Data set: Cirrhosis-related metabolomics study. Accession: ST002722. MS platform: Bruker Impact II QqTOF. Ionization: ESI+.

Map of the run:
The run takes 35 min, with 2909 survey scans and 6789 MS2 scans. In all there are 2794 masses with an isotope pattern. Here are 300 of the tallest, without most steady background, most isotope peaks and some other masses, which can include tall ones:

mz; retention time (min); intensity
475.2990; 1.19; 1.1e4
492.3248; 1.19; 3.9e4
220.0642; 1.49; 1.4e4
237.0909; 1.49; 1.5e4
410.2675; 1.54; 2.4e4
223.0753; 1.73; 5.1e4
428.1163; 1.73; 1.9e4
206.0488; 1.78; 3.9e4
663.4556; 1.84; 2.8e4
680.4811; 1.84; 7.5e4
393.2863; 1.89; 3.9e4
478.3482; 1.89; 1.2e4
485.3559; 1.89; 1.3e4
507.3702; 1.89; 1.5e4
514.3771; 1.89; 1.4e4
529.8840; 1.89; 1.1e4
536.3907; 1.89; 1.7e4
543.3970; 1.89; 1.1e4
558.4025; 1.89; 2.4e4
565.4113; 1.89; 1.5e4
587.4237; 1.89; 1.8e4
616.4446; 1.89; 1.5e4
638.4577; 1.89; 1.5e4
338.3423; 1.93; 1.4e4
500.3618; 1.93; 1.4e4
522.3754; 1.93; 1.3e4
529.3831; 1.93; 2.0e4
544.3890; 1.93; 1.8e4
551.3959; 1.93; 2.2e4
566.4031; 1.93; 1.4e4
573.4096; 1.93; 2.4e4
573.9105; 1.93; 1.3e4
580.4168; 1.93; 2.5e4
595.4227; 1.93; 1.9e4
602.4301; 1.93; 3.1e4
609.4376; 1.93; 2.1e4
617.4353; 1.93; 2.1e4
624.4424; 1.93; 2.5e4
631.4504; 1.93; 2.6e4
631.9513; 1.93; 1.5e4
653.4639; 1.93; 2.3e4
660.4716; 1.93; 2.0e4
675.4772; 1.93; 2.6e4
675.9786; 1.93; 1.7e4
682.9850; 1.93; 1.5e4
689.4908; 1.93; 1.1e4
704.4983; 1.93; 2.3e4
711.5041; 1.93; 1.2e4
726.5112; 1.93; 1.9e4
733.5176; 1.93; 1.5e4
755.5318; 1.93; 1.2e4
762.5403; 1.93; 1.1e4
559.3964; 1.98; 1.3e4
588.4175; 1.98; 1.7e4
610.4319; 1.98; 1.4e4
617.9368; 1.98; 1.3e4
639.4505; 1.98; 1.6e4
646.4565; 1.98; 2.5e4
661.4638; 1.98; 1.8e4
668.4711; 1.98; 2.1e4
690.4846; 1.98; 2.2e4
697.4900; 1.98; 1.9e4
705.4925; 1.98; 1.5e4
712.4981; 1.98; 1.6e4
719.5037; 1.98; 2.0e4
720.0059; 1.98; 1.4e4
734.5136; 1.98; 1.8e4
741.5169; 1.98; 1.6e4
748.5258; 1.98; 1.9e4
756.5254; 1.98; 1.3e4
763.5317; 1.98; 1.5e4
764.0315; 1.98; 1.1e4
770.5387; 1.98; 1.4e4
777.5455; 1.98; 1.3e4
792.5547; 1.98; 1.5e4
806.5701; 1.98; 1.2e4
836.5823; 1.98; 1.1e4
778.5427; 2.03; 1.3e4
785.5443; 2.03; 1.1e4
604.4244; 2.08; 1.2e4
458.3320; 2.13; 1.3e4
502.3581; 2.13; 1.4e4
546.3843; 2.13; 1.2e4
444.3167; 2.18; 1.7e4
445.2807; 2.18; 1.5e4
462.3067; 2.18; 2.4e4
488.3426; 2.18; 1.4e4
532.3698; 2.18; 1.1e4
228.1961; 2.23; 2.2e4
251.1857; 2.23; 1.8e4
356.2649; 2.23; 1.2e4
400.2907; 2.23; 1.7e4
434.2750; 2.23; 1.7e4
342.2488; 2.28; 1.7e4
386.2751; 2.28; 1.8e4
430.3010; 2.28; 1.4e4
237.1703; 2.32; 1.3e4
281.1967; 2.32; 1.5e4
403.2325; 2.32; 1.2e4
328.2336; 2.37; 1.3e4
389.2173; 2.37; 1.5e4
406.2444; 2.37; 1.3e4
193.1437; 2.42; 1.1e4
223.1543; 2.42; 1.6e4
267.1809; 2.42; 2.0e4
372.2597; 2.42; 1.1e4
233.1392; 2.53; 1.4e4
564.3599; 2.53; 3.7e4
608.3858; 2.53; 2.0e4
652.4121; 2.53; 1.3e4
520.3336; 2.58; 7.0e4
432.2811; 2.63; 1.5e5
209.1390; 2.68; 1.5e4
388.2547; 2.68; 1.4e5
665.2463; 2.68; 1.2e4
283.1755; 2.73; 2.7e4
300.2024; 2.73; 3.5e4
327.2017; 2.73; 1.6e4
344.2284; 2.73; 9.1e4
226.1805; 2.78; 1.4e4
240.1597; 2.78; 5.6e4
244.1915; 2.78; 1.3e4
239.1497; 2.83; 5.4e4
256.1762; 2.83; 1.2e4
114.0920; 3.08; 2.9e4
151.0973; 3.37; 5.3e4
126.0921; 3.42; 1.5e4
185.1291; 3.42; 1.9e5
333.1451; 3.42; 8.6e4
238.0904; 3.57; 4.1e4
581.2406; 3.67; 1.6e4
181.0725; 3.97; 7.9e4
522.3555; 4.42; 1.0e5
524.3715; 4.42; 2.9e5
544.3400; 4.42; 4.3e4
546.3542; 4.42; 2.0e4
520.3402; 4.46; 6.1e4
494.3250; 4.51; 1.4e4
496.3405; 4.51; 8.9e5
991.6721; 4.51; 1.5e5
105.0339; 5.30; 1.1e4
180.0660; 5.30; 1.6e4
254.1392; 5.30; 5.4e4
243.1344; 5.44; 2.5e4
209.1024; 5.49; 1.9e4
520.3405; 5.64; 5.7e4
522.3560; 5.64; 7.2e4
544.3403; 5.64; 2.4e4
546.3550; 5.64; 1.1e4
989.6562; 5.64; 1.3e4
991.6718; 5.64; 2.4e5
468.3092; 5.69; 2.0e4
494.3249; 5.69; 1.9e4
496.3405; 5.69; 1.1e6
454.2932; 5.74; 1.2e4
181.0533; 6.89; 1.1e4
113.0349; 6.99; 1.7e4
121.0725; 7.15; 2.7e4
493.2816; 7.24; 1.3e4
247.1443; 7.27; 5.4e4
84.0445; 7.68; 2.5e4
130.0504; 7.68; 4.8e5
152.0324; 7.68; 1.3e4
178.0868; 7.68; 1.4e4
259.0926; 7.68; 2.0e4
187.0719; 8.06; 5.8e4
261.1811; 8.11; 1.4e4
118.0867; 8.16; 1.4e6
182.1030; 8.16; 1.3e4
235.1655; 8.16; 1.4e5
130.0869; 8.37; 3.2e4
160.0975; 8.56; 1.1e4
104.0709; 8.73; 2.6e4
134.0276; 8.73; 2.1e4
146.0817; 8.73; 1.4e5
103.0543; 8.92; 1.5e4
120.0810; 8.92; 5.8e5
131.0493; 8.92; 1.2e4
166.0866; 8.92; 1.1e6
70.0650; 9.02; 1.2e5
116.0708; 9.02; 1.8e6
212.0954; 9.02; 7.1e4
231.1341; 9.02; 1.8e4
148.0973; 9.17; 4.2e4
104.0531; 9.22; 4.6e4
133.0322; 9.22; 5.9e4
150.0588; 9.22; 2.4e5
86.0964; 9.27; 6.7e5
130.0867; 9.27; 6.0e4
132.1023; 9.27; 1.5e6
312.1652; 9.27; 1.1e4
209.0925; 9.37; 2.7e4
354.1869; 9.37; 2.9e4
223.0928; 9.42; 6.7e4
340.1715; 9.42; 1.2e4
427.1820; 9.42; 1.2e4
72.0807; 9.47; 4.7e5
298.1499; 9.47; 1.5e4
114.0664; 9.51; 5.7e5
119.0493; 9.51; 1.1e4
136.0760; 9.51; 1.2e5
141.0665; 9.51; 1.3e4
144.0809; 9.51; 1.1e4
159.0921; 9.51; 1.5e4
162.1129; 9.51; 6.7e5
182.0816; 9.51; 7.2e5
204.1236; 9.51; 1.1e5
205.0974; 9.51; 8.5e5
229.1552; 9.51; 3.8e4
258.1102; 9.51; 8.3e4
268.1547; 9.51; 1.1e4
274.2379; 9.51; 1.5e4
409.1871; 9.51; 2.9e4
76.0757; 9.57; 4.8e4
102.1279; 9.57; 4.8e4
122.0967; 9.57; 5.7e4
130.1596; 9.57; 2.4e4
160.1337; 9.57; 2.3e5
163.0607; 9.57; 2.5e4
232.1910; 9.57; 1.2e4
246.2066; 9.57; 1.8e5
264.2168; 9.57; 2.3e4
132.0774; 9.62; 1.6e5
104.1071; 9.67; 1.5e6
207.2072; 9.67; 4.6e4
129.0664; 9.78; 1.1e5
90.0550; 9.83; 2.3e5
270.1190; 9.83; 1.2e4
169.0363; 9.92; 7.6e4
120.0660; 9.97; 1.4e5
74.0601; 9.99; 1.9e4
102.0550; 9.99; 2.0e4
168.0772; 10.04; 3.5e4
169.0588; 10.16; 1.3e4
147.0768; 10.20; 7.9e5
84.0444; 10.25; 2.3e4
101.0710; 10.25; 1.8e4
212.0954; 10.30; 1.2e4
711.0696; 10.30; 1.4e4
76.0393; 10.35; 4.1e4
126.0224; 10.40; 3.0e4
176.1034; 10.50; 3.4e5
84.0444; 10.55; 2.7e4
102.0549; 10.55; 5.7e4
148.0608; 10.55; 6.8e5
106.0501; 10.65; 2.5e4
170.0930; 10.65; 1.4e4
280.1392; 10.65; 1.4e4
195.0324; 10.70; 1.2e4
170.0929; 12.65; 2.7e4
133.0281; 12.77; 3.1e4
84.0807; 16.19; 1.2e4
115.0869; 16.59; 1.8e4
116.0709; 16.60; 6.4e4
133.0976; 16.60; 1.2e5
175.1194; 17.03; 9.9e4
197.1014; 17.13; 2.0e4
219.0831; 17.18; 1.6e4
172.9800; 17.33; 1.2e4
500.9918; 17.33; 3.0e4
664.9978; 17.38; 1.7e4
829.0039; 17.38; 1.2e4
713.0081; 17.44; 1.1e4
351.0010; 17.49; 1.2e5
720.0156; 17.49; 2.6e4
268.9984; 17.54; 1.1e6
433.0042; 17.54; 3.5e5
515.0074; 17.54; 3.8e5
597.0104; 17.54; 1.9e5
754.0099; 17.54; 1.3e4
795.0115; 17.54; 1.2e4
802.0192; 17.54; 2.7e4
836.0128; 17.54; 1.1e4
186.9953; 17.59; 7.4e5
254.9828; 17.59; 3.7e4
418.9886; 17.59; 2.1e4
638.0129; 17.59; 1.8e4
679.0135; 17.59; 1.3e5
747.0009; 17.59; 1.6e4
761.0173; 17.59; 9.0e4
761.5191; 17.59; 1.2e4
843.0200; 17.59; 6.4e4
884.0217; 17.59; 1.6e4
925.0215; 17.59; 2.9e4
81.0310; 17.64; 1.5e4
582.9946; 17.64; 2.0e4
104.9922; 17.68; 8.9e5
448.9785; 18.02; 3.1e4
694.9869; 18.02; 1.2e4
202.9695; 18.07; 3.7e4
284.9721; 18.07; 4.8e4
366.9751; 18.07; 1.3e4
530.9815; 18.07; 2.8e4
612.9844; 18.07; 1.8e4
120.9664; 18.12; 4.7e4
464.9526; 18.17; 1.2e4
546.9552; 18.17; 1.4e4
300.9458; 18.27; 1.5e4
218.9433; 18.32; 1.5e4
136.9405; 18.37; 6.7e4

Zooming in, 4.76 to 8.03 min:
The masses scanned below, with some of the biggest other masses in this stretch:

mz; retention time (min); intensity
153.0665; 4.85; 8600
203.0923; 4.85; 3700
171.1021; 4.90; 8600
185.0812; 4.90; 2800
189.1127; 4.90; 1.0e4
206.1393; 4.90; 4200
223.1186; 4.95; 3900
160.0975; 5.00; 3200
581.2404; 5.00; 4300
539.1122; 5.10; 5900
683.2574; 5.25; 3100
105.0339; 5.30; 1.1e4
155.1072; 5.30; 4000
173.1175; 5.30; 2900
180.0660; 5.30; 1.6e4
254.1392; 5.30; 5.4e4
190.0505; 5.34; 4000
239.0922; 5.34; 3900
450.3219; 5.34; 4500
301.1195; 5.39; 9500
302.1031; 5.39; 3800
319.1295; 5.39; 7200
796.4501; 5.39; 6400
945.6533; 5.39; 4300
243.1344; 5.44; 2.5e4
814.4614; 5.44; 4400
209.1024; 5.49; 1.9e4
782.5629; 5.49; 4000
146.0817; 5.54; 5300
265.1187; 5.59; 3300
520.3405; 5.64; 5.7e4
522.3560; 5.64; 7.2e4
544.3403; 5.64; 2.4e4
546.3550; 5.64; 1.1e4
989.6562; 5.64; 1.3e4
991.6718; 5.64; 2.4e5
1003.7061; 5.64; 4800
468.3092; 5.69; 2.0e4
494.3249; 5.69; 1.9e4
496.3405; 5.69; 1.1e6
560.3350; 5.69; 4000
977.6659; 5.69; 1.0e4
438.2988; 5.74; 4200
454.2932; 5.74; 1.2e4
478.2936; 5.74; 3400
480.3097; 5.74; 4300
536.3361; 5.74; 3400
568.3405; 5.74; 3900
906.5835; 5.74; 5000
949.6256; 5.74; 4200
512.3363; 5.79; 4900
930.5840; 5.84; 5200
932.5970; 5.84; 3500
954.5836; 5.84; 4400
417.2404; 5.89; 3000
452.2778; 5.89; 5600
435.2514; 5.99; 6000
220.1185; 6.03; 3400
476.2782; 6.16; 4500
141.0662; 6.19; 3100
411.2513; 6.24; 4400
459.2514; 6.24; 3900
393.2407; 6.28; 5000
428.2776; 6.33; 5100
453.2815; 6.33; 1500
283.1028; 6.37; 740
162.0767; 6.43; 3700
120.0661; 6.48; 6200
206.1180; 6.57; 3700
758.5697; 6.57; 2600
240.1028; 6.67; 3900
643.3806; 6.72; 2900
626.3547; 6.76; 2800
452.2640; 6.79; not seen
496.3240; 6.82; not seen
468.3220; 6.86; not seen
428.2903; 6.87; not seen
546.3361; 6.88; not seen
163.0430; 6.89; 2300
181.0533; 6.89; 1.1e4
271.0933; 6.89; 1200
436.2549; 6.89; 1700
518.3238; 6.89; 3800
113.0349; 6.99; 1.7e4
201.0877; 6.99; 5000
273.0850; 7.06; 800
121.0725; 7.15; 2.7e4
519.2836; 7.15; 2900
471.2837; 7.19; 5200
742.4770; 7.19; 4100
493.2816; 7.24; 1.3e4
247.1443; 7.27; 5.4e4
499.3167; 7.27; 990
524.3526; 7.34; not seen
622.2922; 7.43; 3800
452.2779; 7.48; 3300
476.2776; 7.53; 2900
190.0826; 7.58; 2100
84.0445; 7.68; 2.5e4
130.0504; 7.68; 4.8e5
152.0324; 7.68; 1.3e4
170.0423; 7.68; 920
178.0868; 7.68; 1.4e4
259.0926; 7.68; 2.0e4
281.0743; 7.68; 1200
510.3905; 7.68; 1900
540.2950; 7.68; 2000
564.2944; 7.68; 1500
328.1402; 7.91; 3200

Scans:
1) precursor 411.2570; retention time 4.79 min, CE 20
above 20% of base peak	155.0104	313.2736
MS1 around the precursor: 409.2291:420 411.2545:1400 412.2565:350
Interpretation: Probably LPA 16:0, C19H39O7P, as [M+H]+.
Assigned peaks: 155.0104 C3H8O5P+; 313.2736 C19H37O3+

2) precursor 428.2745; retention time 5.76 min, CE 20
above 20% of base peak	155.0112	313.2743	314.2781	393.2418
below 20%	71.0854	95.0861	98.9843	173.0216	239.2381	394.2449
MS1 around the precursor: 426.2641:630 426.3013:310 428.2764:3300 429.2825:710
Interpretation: This mass peaks at the same time as that of scan 1, and together they fit one molecule, C19H39O7P, as [M+H]+ there and [M+NH4]+ here. Probably LPA 16:0, C19H39O7P, as [M+NH4]+.
Assigned peaks: 71.0854 C5H11+; 95.0861 C7H11+; 98.9843 H4O4P+; 173.0216 C3H10O6P+; 239.2381 C16H31O+; 393.2418 C19H38O6P+

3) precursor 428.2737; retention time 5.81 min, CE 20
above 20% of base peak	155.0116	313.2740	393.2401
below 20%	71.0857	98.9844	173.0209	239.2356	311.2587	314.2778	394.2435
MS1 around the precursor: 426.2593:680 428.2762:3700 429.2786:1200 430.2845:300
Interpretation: This mass peaks at the same time as that of scan 1, and together they fit one molecule, C19H39O7P, as [M+H]+ there and [M+NH4]+ here. The ion is then C19H43NO7P+.
Assigned peaks: 71.0857 C5H11+; 98.9844 H4O4P+; 173.0209 C3H10O6P+; 239.2356 C16H31O+; 393.2401 C19H38O6P+

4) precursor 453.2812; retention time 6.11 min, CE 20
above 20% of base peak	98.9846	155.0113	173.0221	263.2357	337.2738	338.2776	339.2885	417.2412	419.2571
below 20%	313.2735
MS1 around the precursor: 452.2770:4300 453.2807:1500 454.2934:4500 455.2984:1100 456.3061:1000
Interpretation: Best ion formula, uncertain: C21H43NO7P+. What was isolated is the M+1 isotope of that ion.

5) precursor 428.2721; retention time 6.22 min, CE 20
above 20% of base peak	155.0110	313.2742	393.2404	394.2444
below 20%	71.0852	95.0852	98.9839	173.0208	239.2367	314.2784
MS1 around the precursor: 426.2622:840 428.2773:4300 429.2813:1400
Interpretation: This mass peaks at the same time as that of scan 1, and the two masses fit one molecule, C19H39O7P, as [M+H]+ there and [M+NH4]+ here. From this scan alone: Small ions: 71.0852 C5H11+. Formula: undetermined. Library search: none.

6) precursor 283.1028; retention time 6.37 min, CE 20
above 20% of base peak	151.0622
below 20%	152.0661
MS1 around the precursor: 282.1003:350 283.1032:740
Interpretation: Likely formula C11H14N4O5 ([M+H]+, ion C11H15N4O5+). Class: Purine nucleosides.
Structure candidates for C11H14N4O5 [M+H]+, most likely first: 14% 1-Methylinosine, Cn1cnc2c(ncn2C2OC(CO)C(O)C2O)c1=O; 9% 6-O-methylinosine, COc1ncnc2c1ncn2C1OC(CO)C(O)C1O; 77% none of these
Assigned peaks: 151.0622 C6H7N4O+

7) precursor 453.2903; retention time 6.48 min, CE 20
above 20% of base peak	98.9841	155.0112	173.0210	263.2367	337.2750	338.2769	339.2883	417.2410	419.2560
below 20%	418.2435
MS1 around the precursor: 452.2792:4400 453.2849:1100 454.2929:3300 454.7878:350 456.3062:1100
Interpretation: Formula: undetermined. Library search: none.

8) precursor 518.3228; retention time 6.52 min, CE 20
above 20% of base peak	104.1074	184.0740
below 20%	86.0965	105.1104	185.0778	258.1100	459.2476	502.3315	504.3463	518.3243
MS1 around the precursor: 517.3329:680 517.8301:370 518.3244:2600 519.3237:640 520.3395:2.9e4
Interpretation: Likely formula C26H48NO7P ([M+H]+, ion C26H49NO7P+). Class: Glycerophospholipids.
Assigned peaks: 86.0965 C5H12N+; 104.1074 C5H14NO+; 518.3243 C26H49NO7P+ (precursor)

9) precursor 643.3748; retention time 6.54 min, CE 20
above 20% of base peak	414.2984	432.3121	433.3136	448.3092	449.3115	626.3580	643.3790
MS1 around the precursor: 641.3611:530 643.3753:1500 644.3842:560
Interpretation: Likely formula C32H51NO11 ([M+NH4]+, ion C32H55N2O11+). This scan alone may not settle the call.
Structure candidates for C32H51NO11 [M+NH4]+, most likely first: 13% Glycochenodeoxycholic acid 3-glucuronide, CC(CCC(=O)NCC(=O)O)C1CCC2C3C(O)CC4CC(OC5OC(C(=O)O)C(O)C(O)C5O)CCC4(C)C3CCC12C; 5% CC(CCC(=O)NCC(=O)O)C1CCC2C3CCC4CC(OC5OC(C(=O)O)C(O)C(O)C5O)CCC4(C)C3CC(O)C12C (in silico); 82% none of these
Assigned peaks: 432.3121 C26H42NO4+; 448.3092 C26H42NO5+; 626.3580 C32H52NO11+; 643.3790 C32H55N2O11+ (precursor)

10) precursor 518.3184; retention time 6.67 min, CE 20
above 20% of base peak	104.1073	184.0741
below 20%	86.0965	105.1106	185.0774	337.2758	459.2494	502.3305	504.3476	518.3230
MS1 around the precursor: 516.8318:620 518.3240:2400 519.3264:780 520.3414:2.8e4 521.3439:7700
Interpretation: Likely formula C26H48NO7P ([M+H]+, ion C26H49NO7P+). Class: Glycerophospholipids.
Assigned peaks: 86.0965 C5H12N+; 104.1073 C5H14NO+; 518.3230 C26H49NO7P+ (precursor)

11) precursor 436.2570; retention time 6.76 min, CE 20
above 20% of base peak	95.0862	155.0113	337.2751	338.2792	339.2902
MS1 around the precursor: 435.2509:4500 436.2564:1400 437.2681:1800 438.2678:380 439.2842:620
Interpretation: Tentatively the lipid LPA 18:2 (C21H39O7P, [M+H]+). What was isolated is the M+1 isotope of that ion.

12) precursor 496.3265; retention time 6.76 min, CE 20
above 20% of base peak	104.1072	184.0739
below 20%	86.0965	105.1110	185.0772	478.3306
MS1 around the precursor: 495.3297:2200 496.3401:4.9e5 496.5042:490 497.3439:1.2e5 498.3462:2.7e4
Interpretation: Small ions: 104.1072 C5H14NO+. Formula candidates: C25H47NNaO7+, score 0.09. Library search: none.

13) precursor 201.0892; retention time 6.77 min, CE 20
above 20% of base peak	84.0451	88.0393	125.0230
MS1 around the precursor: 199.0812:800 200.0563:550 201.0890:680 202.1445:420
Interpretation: Likely formula C8H12N2O4 ([M+H]+, ion C8H13N2O4+). This scan alone may not settle the call.
Assigned peaks: 84.0451 C4H6NO+; 88.0393 C3H6NO2+; 125.0230 C6H5O3+

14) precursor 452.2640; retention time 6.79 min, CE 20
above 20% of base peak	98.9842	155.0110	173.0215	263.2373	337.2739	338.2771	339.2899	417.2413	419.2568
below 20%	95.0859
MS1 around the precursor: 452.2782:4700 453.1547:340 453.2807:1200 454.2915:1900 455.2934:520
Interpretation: Formula: undetermined. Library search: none.

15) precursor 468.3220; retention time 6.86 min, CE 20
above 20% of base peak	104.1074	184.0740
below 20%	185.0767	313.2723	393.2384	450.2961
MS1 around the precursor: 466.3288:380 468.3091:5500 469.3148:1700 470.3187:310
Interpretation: Best ion formula, uncertain: C23H51NO4PS+. Class: Organonitrogen compounds.
Structure candidates, most likely first: 18% CCCCCCCCCCCCCCCCSCCOP(=O)([O-])OCC[N+](C)(C)C as [M+H]+; 6% CCCCCCCCCCCCCCCSCCCOP(=O)(O)OCC[N+](C)(C)C as [M+H]+; 76% none of these
Assigned peaks: 104.1074 C5H14NO+; 184.0740 C5H15NO4P+

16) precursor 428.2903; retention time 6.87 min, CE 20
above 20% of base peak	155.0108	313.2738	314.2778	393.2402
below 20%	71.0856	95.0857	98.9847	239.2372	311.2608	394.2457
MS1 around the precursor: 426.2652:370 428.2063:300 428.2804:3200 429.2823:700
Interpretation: Small ions: 71.0856 C5H11+. Formula: undetermined. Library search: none.

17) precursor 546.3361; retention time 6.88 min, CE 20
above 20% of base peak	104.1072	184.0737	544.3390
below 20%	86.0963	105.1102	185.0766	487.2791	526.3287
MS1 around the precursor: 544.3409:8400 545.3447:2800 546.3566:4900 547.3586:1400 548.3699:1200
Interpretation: Small ions: 104.1072 C5H14NO+, 86.0963 C5H12N+. Formula: undetermined. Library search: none.

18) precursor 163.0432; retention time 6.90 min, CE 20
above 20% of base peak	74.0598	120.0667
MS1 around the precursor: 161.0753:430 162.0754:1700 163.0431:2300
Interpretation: Best ion formula, uncertain: C6H11O3S+. This scan alone may not settle the call. Much of the strong signal is not assigned to this ion.

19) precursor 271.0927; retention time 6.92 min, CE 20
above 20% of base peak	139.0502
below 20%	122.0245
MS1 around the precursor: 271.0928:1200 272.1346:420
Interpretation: Likely formula C11H14N2O6 ([M+H]+, ion C11H15N2O6+).
Assigned peaks: 122.0245 C6H4NO2+; 139.0502 C6H7N2O2+

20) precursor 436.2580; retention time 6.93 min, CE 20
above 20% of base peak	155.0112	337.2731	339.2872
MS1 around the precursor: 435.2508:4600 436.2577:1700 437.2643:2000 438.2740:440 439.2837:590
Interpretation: Probably LPA 18:2, C21H39O7P, as [M+H]+. What was isolated is the M+1 isotope of that ion.

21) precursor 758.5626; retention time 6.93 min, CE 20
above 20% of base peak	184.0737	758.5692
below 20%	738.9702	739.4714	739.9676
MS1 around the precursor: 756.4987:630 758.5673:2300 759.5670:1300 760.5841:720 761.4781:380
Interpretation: Probably PC 34:2, C42H80NO8P, as [M+H]+. This scan alone may not settle the call.
Assigned peaks: 184.0737 C5H15NO4P+; 758.5692 C42H81NO8P+ (precursor)

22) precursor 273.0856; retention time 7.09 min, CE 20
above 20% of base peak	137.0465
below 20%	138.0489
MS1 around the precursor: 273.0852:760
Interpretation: Best ion formula, uncertain: C10H9N8O2+.
Assigned peaks: 137.0465 C5H5N4O+

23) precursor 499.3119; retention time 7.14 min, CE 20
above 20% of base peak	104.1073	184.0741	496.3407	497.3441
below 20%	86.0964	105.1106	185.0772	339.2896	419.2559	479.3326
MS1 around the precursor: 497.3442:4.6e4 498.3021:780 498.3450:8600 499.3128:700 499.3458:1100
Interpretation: Small ions: 104.1073 C5H14NO+, 86.0964 C5H12N+. Formula: undetermined. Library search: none. The spectrum may be mixed.

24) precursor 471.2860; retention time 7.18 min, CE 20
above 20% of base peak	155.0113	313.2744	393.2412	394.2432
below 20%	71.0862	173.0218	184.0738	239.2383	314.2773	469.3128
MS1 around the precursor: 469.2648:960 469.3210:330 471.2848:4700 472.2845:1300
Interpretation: Precursor loses C6H6 to 393.2412. Small ions: 71.0862 C5H11+. Formula: undetermined. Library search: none.

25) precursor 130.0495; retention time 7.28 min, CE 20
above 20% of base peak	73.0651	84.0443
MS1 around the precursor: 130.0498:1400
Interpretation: Composition C5H8NO3+; not identified further. Much of the strong signal is not assigned to this ion.

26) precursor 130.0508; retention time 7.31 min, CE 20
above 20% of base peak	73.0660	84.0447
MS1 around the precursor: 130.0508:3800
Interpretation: Composition C5H8NO3+; not identified further.
Structure candidates for C5H7NO3 [M+H]+, most likely first: 5% 4-hydroxy-2,3-dihydro-1H-pyrrole-2-carboxylic acid, O=C(O)C1CC(O)=CN1; 5% Pyroglutamic acid, O=C1CCC(C(=O)O)N1; 4% 1-formylazetidine-2-carboxylic acid, O=CN1CCC1C(=O)O; 86% none of these
Assigned peaks: 84.0447 C4H6NO+

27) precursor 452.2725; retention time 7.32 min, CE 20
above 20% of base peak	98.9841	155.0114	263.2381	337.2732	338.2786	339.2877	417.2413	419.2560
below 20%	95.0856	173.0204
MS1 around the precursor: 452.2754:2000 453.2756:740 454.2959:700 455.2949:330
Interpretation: Best ion formula, uncertain: C21H43NO7P+. Another ion of the same compound would help confirm this.
Assigned peaks: 95.0856 C7H11+; 98.9841 H4O4P+; 173.0204 C3H10O6P+; 263.2381 C18H31O+; 417.2413 C21H38O6P+

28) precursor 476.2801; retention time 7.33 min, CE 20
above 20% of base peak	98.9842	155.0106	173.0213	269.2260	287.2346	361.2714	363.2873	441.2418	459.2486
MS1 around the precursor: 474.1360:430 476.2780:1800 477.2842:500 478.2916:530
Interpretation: Best ion formula, uncertain: C23H43NO7P+. This scan alone may not settle the call.
Assigned peaks: 98.9842 H4O4P+; 155.0106 C3H8O5P+; 173.0213 C3H10O6P+; 269.2260 C20H29+; 287.2346 C20H31O+; 441.2418 C23H38O6P+; 459.2486 C23H40O7P+

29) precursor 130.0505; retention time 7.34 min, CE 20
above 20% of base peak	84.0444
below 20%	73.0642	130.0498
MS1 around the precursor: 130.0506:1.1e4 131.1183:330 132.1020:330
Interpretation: Composition C5H8NO3+; not identified further. Class: Carboxylic acids and derivatives.
Structure candidates for C5H7NO3 [M+H]+, most likely first: 26% Pyroglutamic acid, O=C1CCC(C(=O)O)N1; 7% 4-Oxoproline, O=C1CNC(C(=O)O)C1; 6% 3,4-dihydro-2H-1,4-oxazine-3-carboxylic acid, O=C(O)C1COC=CN1; 61% none of these
Assigned peaks: 84.0444 C4H6NO+; 130.0498 C5H8NO3+ (precursor)

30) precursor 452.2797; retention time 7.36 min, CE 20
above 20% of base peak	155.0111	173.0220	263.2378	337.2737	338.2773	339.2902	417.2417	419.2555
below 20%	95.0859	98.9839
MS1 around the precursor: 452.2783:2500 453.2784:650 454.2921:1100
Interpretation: Best ion formula, uncertain: C21H43NO7P+. Class: Glycerophospholipids.
Assigned peaks: 95.0859 C7H11+; 98.9839 H4O4P+; 155.0111 C3H8O5P+; 263.2378 C18H31O+; 417.2417 C21H38O6P+

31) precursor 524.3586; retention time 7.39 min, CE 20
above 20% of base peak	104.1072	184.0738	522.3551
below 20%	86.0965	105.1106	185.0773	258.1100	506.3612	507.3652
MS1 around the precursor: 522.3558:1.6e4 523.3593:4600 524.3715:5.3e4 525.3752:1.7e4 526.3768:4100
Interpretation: Best ion formula, uncertain: C26H53NO7P+. What was isolated is the M+2 isotope of that ion.

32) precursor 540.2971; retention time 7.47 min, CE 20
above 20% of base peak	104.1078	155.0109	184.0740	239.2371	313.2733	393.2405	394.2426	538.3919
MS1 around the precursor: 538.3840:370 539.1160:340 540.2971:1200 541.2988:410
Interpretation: Small ions: 104.1078 C5H14NO+. Formula candidates: C24H47NO10P+, score 0.17. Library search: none.

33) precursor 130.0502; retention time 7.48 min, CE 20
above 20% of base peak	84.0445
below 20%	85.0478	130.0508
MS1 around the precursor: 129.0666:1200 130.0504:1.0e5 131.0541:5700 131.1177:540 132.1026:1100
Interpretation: Composition C5H8NO3+; not identified further. Class: Carboxylic acids and derivatives. May be an in-source fragment.
Assigned peaks: 84.0445 C4H6NO+; 130.0508 C5H8NO3+ (precursor)

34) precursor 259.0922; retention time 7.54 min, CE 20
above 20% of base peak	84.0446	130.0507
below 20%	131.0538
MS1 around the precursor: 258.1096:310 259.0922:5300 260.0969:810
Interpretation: This mass peaks at the same time as that of scan 25, and together they fit one molecule, C5H7NO3, as [M+H]+ there and [2M+H]+ here. That would make the ion C10H15N2O6+.
Assigned peaks: 84.0446 C4H6NO+; 130.0507 C5H8NO3+

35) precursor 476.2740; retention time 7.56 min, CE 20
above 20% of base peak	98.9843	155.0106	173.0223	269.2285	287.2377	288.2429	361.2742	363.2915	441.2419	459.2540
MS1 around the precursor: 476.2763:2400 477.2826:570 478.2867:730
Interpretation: Best ion formula, uncertain: C23H43NO7P+.
Assigned peaks: 98.9843 H4O4P+; 155.0106 C3H8O5P+; 269.2285 C20H29+; 287.2377 C20H31O+; 441.2419 C23H38O6P+; 459.2540 C23H40O7P+

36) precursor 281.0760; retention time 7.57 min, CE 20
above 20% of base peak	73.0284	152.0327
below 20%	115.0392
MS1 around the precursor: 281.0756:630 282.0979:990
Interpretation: This mass peaks at the same time as that of scan 25, and together they fit one molecule, C5H7NO3, as [M+H]+ there and [2M+Na]+ here. So this ion is probably C10H14N2NaO6+.
Assigned peaks: 73.0284 C3H5O2+; 115.0392 C5H7O3+; 152.0327 C5H7NNaO3+

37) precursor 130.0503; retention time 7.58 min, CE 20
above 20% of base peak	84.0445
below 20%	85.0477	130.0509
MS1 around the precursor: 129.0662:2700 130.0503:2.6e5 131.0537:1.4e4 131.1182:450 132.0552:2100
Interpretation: Likely formula C5H7NO3 ([M+H]+, ion C5H8NO3+). This scan alone may not settle the call.
Structure candidates for C5H7NO3 [M+H]+, most likely first: 20% Pyroglutamic acid, O=C1CCC(C(=O)O)N1; 6% 4-hydroxy-2,3-dihydro-1H-pyrrole-2-carboxylic acid, O=C(O)C1CC(O)=CN1; 5% 3,4-dihydro-2H-1,4-oxazine-3-carboxylic acid, O=C(O)C1COC=CN1; 69% none of these
Assigned peaks: 84.0445 C4H6NO+; 130.0509 C5H8NO3+ (precursor)

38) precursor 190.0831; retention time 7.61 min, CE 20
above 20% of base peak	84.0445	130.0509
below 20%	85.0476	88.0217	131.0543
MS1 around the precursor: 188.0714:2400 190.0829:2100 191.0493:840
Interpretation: Likely formula C6H11N3O4 ([M+H]+, ion C6H12N3O4+).
Structure candidates for C6H11N3O4 [M+H]+, most likely first: 13% 5-amino-2-(carbamoylamino)-5-oxopentanoic acid, NC(=O)CCC(NC(N)=O)C(=O)O; 11% 2-Guanidinopentanedioic acid, NC(N)=NC(CCC(=O)O)C(=O)O; 76% none of these
Assigned peaks: 84.0445 C4H6NO+; 130.0509 C5H8NO3+

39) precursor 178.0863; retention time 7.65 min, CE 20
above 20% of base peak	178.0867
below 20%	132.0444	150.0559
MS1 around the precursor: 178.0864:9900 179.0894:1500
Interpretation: Likely formula C10H11NO2 ([M+H]+, ion C10H12NO2+).
Structure candidates for C10H11NO2 [M+H]+, most likely first: 16% ethyl (E)-3-pyridin-3-ylprop-2-enoate, CCOC(=O)C=Cc1cccnc1; 84% none of these
Assigned peaks: 132.0444 C8H6NO+; 150.0559 C8H8NO2+; 178.0867 C10H12NO2+ (precursor)

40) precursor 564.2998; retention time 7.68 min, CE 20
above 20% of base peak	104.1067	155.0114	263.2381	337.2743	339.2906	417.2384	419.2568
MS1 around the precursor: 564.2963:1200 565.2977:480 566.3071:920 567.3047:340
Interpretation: Tentatively CCCCCC=CCC=CCCCCCCCC(=O)OCC(O)COP(=O)(O)OCC(NC(C)=O)C(=O)O or a related isomer (C26H46NO10P, [M+H]+).
Assigned peaks: 104.1067 C5H14NO+; 263.2381 C18H31O+; 337.2743 C21H37O3+; 339.2906 C21H39O3+; 417.2384 C21H38O6P+; 419.2568 C21H40O6P+

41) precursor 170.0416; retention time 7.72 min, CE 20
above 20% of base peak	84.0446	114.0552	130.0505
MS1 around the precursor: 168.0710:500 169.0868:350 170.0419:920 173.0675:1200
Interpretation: Likely formula C5H9NO4 ([M+Na]+, ion C5H9NNaO4+). Another ion of the same compound would help confirm this.
Assigned peaks: 84.0446 C4H6NO+; 130.0505 C5H8NO3+

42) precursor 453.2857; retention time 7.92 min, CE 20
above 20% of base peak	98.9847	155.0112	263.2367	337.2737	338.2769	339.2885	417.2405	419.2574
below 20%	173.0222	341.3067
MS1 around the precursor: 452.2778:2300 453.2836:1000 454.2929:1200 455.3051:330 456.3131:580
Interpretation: Best ion formula, uncertain: C21H43NO7P+. What was isolated is the M+1 isotope of that ion.

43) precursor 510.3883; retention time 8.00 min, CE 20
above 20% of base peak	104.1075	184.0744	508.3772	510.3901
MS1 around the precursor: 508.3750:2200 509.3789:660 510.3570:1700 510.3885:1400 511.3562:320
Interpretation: Likely formula C26H56NO6P ([M+H]+, ion C26H57NO6P+). Class: Glycerophospholipids. The spectrum may be mixed.
Assigned peaks: 104.1075 C5H14NO+; 510.3901 C26H57NO6P+ (precursor)

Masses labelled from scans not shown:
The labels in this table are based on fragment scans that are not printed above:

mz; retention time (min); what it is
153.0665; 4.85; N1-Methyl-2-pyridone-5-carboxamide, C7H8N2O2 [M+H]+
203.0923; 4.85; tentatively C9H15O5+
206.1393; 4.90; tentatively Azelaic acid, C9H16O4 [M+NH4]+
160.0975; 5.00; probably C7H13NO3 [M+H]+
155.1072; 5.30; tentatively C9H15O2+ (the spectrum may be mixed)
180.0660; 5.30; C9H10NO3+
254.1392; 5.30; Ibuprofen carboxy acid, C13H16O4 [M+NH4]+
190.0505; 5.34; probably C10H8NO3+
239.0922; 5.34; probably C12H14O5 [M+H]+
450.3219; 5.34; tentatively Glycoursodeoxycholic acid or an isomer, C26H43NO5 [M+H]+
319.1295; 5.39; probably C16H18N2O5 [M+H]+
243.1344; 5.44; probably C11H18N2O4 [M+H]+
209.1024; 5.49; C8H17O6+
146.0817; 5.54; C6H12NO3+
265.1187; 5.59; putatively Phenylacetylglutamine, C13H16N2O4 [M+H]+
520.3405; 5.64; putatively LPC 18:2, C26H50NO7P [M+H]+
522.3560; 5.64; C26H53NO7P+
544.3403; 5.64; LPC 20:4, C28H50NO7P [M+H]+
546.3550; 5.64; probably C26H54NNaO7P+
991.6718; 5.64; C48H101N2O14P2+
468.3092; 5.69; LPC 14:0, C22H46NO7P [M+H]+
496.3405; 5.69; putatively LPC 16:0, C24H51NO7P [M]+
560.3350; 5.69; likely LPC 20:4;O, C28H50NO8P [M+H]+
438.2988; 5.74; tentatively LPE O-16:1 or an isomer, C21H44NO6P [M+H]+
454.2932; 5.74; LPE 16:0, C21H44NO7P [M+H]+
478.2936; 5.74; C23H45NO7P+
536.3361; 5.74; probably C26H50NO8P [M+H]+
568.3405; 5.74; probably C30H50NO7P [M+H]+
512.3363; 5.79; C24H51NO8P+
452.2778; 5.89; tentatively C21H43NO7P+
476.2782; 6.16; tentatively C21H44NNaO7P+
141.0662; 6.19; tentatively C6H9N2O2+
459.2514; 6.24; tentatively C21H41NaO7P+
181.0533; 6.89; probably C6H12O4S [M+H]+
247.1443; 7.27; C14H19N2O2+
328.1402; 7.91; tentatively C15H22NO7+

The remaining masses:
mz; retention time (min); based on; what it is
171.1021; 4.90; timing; probably [M+H-H2O]+ of the molecule that gives 206.1393 (tentatively Azelaic acid)
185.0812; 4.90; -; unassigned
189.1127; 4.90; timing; probably [M+H]+ of the molecule that gives 206.1393 (tentatively Azelaic acid)
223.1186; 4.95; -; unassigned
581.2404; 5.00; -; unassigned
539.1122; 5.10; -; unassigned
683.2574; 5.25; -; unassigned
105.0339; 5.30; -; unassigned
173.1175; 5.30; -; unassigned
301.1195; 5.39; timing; probably [M+H-H2O]+ of the molecule that gives 319.1295 (C16H18N2O5)
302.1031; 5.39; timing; probably [M+H-NH3]+ of the molecule that gives 319.1295 (C16H18N2O5)
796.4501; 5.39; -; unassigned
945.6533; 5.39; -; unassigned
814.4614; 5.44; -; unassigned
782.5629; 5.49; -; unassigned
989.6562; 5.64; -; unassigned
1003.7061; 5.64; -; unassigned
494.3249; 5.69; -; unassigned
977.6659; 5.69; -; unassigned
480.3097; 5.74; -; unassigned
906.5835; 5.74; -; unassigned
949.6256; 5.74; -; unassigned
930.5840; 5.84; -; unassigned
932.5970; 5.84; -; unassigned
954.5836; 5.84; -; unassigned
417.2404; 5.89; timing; probably [M+H-H2O]+ of the molecule that gives 452.2778 (tentatively C21H39O7P)
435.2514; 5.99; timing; probably [M+H]+ of the molecule that gives 452.2778 (tentatively C21H39O7P)
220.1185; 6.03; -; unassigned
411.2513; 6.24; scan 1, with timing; probably [M+H]+ of the molecule that gives 428.2776 (likely LPA 16:0)
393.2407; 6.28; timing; probably [M+H-H2O]+ of the molecule that gives 428.2776 (likely LPA 16:0)
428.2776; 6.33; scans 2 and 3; likely LPA 16:0, C19H39O7P [M+NH4]+
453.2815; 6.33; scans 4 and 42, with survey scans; probably an isotope peak of 452.2778
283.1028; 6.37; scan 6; probably C11H14N4O5 [M+H]+
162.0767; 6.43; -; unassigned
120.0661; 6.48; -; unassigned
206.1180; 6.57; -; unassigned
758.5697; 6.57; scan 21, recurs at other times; likely PC 34:2, C42H80NO8P [M+H]+ (perhaps background, or a peak's tail)
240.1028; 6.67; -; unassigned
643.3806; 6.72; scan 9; probably C32H51NO11 [M+NH4]+
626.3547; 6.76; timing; probably [M+H]+ of the molecule that gives 643.3806 (C32H51NO11)
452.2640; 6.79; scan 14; unassigned
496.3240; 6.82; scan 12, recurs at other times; unassigned (perhaps background, or a peak's tail)
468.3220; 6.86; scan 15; tentatively C23H51NO4PS+ (not in the survey scan, so doubtful)
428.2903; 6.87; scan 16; unassigned
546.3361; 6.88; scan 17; unassigned
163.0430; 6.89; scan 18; tentatively C6H11O3S+ (the spectrum may be mixed)
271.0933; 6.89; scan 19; probably C11H14N2O6 [M+H]+
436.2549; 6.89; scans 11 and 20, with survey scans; probably an isotope peak of 435.2514
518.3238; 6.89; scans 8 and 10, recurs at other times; probably C26H48NO7P [M+H]+ (perhaps background, or a peak's tail)
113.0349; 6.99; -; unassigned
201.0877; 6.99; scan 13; probably C8H12N2O4 [M+H]+
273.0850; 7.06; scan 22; tentatively C10H9N8O2+
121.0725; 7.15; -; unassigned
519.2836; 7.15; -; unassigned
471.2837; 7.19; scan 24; unassigned
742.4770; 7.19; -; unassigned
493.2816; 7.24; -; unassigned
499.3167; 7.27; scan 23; unassigned
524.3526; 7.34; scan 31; perhaps an isotope peak of C26H53NO7P+ (not in the survey scan, so doubtful)
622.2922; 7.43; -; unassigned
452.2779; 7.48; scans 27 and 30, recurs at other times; tentatively C21H43NO7P+ (perhaps background, or a peak's tail)
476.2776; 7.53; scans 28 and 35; tentatively C23H43NO7P+
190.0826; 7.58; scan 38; probably C6H11N3O4 [M+H]+
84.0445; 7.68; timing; probably an in-source fragment of the molecule that gives 130.0504 (C5H7NO3)
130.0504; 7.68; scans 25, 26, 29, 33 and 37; probably C5H7NO3 [M+H]+
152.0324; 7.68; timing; probably [M+Na]+ of the molecule that gives 130.0504 (C5H7NO3)
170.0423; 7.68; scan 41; probably C5H9NO4 [M+Na]+
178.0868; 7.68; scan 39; probably C10H11NO2 [M+H]+
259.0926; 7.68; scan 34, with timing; probably [2M+H]+ of the molecule that gives 130.0504 (C5H7NO3)
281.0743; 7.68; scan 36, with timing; probably [2M+Na]+ of the molecule that gives 130.0504 (C5H7NO3)
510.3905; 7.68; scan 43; probably C26H56NO6P [M+H]+ (the spectrum may be mixed)
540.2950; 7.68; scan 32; unassigned
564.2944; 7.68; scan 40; tentatively CCCCCC=CCC=CCCCCCCCC(=O)OCC(O)COP(=O)(O)OCC(NC(C)=O)C(=O)O or an isomer, C26H46NO10P [M+H]+

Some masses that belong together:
- At 4.90 min, 3 masses probably come from one molecule, tentatively Azelaic acid (C9H16O4): 206.1393 [M+NH4]+, 189.1127 [M+H]+ and 171.1021 [M+H-H2O]+.
- At 5.39 min, 3 masses probably come from one molecule, C16H18N2O5: 319.1295 [M+H]+, 301.1195 [M+H-H2O]+ and 302.1031 [M+H-NH3]+.
- At 5.89 min, 3 masses probably come from one molecule, C21H39O7P: 452.2778 [M+NH4]+, 435.2514 [M+H]+ and 417.2404 [M+H-H2O]+.
- At 6.33 min, 3 masses probably come from one molecule, likely LPA 16:0 (C19H39O7P): 428.2776 [M+NH4]+, 411.2513 [M+H]+ and 393.2407 [M+H-H2O]+.
- At 6.72 min, 2 masses probably come from one molecule, C32H51NO11: 643.3806 [M+NH4]+ and 626.3547 [M+H]+.
- At 7.68 min, 5 masses probably come from one molecule, C5H7NO3: 130.0504 [M+H]+, 152.0324 [M+Na]+, 259.0926 [2M+H]+, 281.0743 [2M+Na]+ and 84.0445 fragment.